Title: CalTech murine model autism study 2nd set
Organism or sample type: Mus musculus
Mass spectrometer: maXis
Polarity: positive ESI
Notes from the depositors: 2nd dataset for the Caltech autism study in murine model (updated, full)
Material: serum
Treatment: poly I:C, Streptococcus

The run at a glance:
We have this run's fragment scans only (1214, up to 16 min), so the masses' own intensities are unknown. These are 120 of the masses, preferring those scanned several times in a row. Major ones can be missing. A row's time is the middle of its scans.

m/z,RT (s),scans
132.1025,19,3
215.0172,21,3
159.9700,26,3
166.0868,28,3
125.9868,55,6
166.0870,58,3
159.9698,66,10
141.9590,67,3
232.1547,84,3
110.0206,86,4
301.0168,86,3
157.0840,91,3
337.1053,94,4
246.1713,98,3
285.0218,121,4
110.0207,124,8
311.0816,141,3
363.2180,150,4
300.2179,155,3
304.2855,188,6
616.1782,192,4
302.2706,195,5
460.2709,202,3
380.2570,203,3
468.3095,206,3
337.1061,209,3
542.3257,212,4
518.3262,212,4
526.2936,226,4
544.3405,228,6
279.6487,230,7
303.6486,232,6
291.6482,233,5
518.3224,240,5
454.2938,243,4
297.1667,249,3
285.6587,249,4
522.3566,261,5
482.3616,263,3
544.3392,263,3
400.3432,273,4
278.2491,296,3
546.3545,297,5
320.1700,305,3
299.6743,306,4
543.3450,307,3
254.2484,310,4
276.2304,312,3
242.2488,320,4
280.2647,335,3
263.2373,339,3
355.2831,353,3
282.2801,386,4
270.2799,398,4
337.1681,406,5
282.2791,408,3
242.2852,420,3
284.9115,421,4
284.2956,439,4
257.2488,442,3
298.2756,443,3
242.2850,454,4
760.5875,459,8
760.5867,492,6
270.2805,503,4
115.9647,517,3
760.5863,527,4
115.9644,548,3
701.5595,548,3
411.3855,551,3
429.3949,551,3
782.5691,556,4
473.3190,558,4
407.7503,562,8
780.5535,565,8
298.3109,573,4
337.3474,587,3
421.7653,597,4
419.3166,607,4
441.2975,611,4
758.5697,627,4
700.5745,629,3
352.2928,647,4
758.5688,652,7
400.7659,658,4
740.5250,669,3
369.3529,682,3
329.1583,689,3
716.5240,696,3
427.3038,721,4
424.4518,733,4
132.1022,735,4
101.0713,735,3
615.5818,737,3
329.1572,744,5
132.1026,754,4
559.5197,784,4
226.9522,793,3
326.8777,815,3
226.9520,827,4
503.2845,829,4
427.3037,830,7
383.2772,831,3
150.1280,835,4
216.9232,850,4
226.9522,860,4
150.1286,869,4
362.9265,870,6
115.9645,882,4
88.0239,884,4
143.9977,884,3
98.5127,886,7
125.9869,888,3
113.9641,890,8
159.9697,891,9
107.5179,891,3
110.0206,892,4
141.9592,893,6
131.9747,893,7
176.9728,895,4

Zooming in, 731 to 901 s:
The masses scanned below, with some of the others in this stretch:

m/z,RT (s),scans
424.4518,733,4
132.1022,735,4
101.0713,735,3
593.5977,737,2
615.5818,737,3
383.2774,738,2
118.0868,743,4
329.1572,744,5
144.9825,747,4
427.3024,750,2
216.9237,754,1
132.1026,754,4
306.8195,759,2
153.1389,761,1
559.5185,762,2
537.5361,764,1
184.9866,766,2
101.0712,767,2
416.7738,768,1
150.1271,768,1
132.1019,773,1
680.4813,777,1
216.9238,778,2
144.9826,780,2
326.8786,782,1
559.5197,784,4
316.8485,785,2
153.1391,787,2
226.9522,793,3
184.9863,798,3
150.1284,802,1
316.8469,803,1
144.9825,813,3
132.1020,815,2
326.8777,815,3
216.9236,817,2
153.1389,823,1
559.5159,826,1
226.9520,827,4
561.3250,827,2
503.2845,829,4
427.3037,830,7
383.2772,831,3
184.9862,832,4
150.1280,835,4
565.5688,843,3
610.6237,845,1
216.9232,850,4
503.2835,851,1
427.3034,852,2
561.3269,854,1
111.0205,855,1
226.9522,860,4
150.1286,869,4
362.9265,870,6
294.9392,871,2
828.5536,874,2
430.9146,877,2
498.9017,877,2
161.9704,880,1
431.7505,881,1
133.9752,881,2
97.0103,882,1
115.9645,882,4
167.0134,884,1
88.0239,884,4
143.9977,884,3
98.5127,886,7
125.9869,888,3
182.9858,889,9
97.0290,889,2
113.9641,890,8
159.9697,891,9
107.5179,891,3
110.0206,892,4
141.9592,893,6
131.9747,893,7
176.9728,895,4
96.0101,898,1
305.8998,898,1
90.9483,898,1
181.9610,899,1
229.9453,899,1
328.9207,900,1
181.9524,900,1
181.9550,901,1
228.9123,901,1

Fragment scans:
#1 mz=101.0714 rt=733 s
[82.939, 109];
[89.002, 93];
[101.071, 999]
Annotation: Tentative composition C4H9N2O+. This scan alone may not settle the call.

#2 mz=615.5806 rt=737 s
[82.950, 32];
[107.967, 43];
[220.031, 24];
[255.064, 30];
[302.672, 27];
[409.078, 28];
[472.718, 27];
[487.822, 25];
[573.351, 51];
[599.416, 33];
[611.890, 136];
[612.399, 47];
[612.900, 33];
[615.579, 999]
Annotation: The ion is C38H76N2NaO2+. Another ion of the same compound would help confirm this.

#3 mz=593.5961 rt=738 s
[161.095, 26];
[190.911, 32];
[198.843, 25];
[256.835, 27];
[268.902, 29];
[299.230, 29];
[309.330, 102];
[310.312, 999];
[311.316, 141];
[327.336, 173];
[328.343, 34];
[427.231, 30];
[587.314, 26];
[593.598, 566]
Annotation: Formula candidates: C38H77N2O2+ 0.19.

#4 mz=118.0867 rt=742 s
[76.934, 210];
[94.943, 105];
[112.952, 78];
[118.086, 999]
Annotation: Tentative composition C5H12NO2+. This scan alone may not settle the call.

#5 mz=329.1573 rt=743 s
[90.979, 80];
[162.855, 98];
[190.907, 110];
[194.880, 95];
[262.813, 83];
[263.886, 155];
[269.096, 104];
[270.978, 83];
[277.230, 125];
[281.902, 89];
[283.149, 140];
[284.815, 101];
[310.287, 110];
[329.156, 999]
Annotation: Unassigned.

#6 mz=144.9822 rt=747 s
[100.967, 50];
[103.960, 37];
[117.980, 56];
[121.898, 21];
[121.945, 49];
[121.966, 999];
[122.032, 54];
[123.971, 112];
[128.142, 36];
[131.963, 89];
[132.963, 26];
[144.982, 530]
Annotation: Likely inorganic or metal-containing ion.

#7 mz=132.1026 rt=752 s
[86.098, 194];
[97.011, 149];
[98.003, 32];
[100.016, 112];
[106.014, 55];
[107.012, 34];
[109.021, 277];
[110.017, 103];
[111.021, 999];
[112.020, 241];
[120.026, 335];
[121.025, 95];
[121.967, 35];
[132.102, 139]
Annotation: The ion is C6H14NO2+. Some main peaks are unassigned, so the spectrum may be mixed.

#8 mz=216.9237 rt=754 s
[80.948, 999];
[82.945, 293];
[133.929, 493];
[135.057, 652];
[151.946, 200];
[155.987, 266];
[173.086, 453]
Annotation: Likely inorganic or metal-containing ion. This scan alone may not settle the call.

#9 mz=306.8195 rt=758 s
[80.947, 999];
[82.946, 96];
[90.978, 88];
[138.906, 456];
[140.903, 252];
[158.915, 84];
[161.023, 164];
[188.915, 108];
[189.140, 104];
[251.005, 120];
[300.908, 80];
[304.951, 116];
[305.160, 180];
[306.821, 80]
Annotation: Likely inorganic or metal-containing ion. This scan alone may not settle the call.

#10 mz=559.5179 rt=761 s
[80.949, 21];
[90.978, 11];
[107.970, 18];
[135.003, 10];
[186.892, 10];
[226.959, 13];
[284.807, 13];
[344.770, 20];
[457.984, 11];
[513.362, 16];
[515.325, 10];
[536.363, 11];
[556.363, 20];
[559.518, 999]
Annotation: The ion is C34H68N2NaO2+. Another ion of the same compound would help confirm this.

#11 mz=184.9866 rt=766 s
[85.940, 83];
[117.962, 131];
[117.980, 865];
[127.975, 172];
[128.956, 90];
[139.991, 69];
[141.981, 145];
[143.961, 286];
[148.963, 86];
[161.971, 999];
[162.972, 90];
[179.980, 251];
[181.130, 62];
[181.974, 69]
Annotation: Likely inorganic or metal-containing ion.

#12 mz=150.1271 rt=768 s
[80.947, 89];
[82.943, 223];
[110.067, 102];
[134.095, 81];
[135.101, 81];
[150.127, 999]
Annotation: Tentative composition C10H16N+. This scan alone may not settle the call.

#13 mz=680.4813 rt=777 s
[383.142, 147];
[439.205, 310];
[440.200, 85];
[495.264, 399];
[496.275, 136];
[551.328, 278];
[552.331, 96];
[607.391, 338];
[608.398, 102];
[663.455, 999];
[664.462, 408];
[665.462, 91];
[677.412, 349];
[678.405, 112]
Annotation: [M+NH4]+ of C42H63O4P; probably Tris(2,4-di-tert-butylphenyl)phosphate, CC(C)(C)c1ccc(OP(=O)(Oc2ccc(C(C)(C)C)cc2C(C)(C)C)Oc2ccc(C(C)(C)C)cc2C(C)(C)C)c(C(C)(C)C)c1 or a near isomer.
Peak assignments: 664.462 = C42H65O4P+• | 663.455 = C42H64O4P+ (NH3 lost) | 608.398 = C38H57O4P+• | 607.391 = C38H56O4P+ (C4H11N lost) | 551.328 = C34H48O4P+ | 496.275 = C30H41O4P+• | 495.264 = C30H40O4P+ | 440.200 = C25H31NO4P+ | 439.205 = C26H32O4P+ | 383.142 = C22H24O4P+
Possible structures for C42H63O4P [M+NH4]+ (probability): Tris(2,4-di-tert-butylphenyl)phosphate, CC(C)(C)c1ccc(OP(=O)(Oc2ccc(C(C)(C)C)cc2C(C)(C)C)Oc2ccc(C(C)(C)C)cc2C(C)(C)C)c(C(C)(C)C)c1 0.38 | none of these 0.62

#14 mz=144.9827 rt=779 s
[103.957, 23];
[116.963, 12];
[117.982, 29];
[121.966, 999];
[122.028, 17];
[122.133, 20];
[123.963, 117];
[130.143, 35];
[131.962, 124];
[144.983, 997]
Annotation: Likely inorganic or metal-containing ion.

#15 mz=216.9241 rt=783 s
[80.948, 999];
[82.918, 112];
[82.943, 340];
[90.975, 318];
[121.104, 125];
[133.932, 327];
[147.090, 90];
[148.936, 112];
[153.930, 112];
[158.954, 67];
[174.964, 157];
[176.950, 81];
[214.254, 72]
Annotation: Likely salt cluster ion: C2O2ClF3Na3+.

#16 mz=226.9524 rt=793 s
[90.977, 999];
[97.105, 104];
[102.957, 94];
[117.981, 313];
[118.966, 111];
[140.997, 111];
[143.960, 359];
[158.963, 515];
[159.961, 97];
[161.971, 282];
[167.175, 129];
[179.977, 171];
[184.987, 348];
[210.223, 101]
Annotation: Likely salt cluster ion.

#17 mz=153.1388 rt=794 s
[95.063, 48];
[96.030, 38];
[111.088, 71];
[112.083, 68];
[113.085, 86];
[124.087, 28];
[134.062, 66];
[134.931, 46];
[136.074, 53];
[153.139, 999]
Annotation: Tentative composition C9H17N2+. This scan alone may not settle the call.

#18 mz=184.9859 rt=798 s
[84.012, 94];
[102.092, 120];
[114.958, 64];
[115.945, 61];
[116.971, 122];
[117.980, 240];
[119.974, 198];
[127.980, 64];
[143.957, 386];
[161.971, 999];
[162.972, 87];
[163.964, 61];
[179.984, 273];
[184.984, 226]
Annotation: Likely inorganic or metal-containing ion.

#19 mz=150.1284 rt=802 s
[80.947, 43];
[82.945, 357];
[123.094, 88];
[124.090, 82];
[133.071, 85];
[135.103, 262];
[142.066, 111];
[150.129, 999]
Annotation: Tentative composition C10H16N+.

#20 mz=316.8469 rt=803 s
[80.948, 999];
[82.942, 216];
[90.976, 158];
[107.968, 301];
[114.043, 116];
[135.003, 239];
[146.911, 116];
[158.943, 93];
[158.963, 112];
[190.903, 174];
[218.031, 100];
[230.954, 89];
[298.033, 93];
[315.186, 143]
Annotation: Likely inorganic or metal-containing ion. This scan alone may not settle the call.

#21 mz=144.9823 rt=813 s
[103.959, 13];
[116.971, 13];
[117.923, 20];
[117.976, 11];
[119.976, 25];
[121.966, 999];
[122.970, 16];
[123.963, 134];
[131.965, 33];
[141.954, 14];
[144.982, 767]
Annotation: Likely inorganic or metal-containing ion.

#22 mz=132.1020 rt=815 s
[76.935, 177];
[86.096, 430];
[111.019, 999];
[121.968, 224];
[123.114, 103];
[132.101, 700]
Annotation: Likely formula C6H13NO2 ([M+H]+, ion C6H14NO2+). Some main peaks are unassigned, so the spectrum may be mixed.

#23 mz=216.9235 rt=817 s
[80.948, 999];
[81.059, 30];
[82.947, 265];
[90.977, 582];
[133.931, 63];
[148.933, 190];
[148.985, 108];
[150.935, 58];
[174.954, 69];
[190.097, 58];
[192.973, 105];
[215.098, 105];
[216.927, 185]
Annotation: Likely salt cluster ion: C2O2ClF3Na3+.

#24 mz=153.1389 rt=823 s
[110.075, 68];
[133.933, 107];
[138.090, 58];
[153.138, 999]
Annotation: Tentative composition C9H17N2+. This scan alone may not settle the call.

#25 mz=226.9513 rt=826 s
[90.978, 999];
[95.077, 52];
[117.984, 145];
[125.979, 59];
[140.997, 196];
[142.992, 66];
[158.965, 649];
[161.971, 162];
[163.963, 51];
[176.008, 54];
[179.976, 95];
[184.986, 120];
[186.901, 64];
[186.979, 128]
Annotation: Likely salt cluster ion.

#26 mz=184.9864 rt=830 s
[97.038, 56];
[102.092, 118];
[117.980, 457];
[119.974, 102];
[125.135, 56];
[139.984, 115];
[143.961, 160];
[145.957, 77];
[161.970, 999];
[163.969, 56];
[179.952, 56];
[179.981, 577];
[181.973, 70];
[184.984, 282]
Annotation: Likely inorganic or metal-containing ion.

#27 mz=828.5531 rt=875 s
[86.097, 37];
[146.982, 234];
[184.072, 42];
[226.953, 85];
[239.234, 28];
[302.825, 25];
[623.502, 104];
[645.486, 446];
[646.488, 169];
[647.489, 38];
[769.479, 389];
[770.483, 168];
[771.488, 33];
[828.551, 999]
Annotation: The ion is C46H80NNaO8P+. Likely class: Glycerophospholipids.
Peak assignments: 828.551 = C46H80NNaO8P+ (precursor) | 769.479 = C43H71NaO8P+ (C3H9N lost) | 146.982 = C2H5NaO4P+ | 86.097 = C5H12N+

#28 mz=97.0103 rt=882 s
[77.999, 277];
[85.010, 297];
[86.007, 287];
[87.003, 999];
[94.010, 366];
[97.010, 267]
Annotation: Tentative composition C2H3F2O2+.

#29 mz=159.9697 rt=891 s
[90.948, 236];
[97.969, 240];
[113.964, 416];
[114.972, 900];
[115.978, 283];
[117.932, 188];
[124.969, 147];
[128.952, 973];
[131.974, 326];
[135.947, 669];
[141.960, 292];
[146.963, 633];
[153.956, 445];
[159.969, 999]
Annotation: Likely inorganic or metal-containing ion.

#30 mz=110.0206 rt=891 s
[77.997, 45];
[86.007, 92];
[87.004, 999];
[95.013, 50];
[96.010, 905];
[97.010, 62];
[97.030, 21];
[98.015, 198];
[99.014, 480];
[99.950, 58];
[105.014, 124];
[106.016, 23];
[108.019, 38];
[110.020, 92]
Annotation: Likely inorganic or metal-containing ion. This scan alone may not settle the call.

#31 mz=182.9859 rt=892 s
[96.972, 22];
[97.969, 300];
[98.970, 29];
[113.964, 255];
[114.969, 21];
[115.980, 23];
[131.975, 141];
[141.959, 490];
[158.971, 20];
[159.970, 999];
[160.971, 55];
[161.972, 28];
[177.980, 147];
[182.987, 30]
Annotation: Likely inorganic or metal-containing ion.

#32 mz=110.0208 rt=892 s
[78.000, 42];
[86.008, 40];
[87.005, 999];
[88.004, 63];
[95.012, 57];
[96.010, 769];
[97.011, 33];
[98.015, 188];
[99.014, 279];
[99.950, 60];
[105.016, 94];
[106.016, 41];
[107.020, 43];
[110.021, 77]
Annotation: Likely inorganic or metal-containing ion. This scan alone may not settle the call.

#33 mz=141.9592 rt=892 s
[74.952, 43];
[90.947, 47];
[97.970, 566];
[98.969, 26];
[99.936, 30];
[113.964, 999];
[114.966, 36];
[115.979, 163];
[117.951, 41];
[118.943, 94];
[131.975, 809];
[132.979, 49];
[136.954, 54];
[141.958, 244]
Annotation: Likely inorganic or metal-containing ion.

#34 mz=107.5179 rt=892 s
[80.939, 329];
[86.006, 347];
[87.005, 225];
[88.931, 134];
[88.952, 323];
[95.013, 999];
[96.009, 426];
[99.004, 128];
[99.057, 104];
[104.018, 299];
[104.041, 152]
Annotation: Unassigned.

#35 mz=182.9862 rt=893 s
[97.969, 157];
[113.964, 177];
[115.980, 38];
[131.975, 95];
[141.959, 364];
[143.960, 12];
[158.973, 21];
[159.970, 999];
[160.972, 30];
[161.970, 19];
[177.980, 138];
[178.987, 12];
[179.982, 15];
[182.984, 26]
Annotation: Likely inorganic or metal-containing ion.

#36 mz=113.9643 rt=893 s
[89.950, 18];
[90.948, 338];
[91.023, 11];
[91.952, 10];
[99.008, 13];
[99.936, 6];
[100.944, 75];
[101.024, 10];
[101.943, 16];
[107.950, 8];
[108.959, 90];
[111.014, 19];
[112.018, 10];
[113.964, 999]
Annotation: Likely iron adduct ion: FeC2H4NO+.

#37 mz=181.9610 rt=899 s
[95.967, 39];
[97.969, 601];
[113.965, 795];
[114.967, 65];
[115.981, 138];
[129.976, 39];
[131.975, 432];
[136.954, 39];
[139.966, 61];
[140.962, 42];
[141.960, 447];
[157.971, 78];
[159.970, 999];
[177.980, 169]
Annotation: Likely inorganic or metal-containing ion.

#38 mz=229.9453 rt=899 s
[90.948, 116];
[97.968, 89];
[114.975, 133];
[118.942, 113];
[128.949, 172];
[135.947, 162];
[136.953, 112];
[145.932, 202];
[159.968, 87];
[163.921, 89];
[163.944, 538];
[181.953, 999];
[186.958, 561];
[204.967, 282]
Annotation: Likely inorganic or metal-containing ion.

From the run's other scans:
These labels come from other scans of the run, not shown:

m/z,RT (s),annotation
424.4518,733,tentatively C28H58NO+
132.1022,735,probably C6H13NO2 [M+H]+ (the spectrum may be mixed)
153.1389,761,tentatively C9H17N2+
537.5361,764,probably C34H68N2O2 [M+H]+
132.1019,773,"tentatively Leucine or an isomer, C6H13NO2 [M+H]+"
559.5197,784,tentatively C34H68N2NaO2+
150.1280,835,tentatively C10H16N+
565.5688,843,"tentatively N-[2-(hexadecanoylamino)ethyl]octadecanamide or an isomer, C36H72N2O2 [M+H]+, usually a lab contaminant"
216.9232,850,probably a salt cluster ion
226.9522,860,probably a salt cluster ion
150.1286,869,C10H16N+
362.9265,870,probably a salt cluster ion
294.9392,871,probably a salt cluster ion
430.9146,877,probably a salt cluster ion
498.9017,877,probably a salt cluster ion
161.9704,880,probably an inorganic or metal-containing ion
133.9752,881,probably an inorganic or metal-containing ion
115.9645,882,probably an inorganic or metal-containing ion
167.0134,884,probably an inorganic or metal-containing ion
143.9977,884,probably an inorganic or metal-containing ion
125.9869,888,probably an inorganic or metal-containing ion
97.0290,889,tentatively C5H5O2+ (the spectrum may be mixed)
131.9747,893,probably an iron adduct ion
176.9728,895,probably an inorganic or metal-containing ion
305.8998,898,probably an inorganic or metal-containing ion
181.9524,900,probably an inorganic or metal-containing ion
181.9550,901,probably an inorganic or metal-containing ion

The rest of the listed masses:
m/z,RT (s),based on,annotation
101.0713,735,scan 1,tentatively C4H9N2O+
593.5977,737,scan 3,unassigned
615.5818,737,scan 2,probably C38H76N2NaO2+
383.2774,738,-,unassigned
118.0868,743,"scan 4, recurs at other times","tentatively C5H12NO2+ (perhaps background, or a peak's tail)"
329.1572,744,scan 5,unassigned
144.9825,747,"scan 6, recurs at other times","probably an inorganic or metal-containing ion (perhaps background, or a peak's tail)"
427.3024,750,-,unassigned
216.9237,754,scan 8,probably an inorganic or metal-containing ion
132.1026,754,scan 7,probably C6H14NO2+ (the spectrum may be mixed)
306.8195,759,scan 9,probably an inorganic or metal-containing ion
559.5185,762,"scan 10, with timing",probably [M+Na]+ of the molecule that gives 537.5361 (C34H68N2O2)
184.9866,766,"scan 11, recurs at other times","probably an inorganic or metal-containing ion (perhaps background, or a peak's tail)"
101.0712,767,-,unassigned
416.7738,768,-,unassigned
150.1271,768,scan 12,tentatively C10H16N+
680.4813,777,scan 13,"likely Tris(2,4-di-tert-butylphenyl)phosphate or an isomer, C42H63O4P [M+NH4]+, usually a lab contaminant"
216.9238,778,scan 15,probably a salt cluster ion
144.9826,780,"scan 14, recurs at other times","probably an inorganic or metal-containing ion (perhaps background, or a peak's tail)"
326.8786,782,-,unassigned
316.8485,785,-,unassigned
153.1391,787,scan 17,tentatively C9H17N2+
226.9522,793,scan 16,probably a salt cluster ion
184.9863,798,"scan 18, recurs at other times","probably an inorganic or metal-containing ion (perhaps background, or a peak's tail)"
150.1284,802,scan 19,tentatively C10H16N+
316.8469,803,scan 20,probably an inorganic or metal-containing ion
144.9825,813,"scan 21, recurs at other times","probably an inorganic or metal-containing ion (perhaps background, or a peak's tail)"
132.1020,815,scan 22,probably C6H13NO2 [M+H]+ (the spectrum may be mixed)
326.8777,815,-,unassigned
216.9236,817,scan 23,probably a salt cluster ion
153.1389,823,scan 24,tentatively C9H17N2+
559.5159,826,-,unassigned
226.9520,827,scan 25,probably a salt cluster ion
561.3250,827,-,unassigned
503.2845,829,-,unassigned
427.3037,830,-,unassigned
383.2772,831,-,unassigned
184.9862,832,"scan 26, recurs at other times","probably an inorganic or metal-containing ion (perhaps background, or a peak's tail)"
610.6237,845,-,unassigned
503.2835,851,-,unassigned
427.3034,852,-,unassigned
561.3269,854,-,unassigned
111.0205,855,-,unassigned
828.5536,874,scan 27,C46H80NNaO8P+
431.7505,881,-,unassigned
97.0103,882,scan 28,tentatively C2H3F2O2+
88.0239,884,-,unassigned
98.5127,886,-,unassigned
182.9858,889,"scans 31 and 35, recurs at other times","probably an inorganic or metal-containing ion (perhaps background, or a peak's tail)"
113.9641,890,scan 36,probably an iron adduct ion
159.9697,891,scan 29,probably an inorganic or metal-containing ion
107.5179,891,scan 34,unassigned
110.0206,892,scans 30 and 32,probably an inorganic or metal-containing ion
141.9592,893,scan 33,probably an inorganic or metal-containing ion
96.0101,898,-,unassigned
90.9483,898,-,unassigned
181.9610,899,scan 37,probably an inorganic or metal-containing ion
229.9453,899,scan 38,probably an inorganic or metal-containing ion
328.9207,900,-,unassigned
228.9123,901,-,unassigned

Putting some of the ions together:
- At 764 s, 2 masses probably come from one molecule, C34H68N2O2: 537.5361 [M+H]+ and 559.5185 [M+Na]+.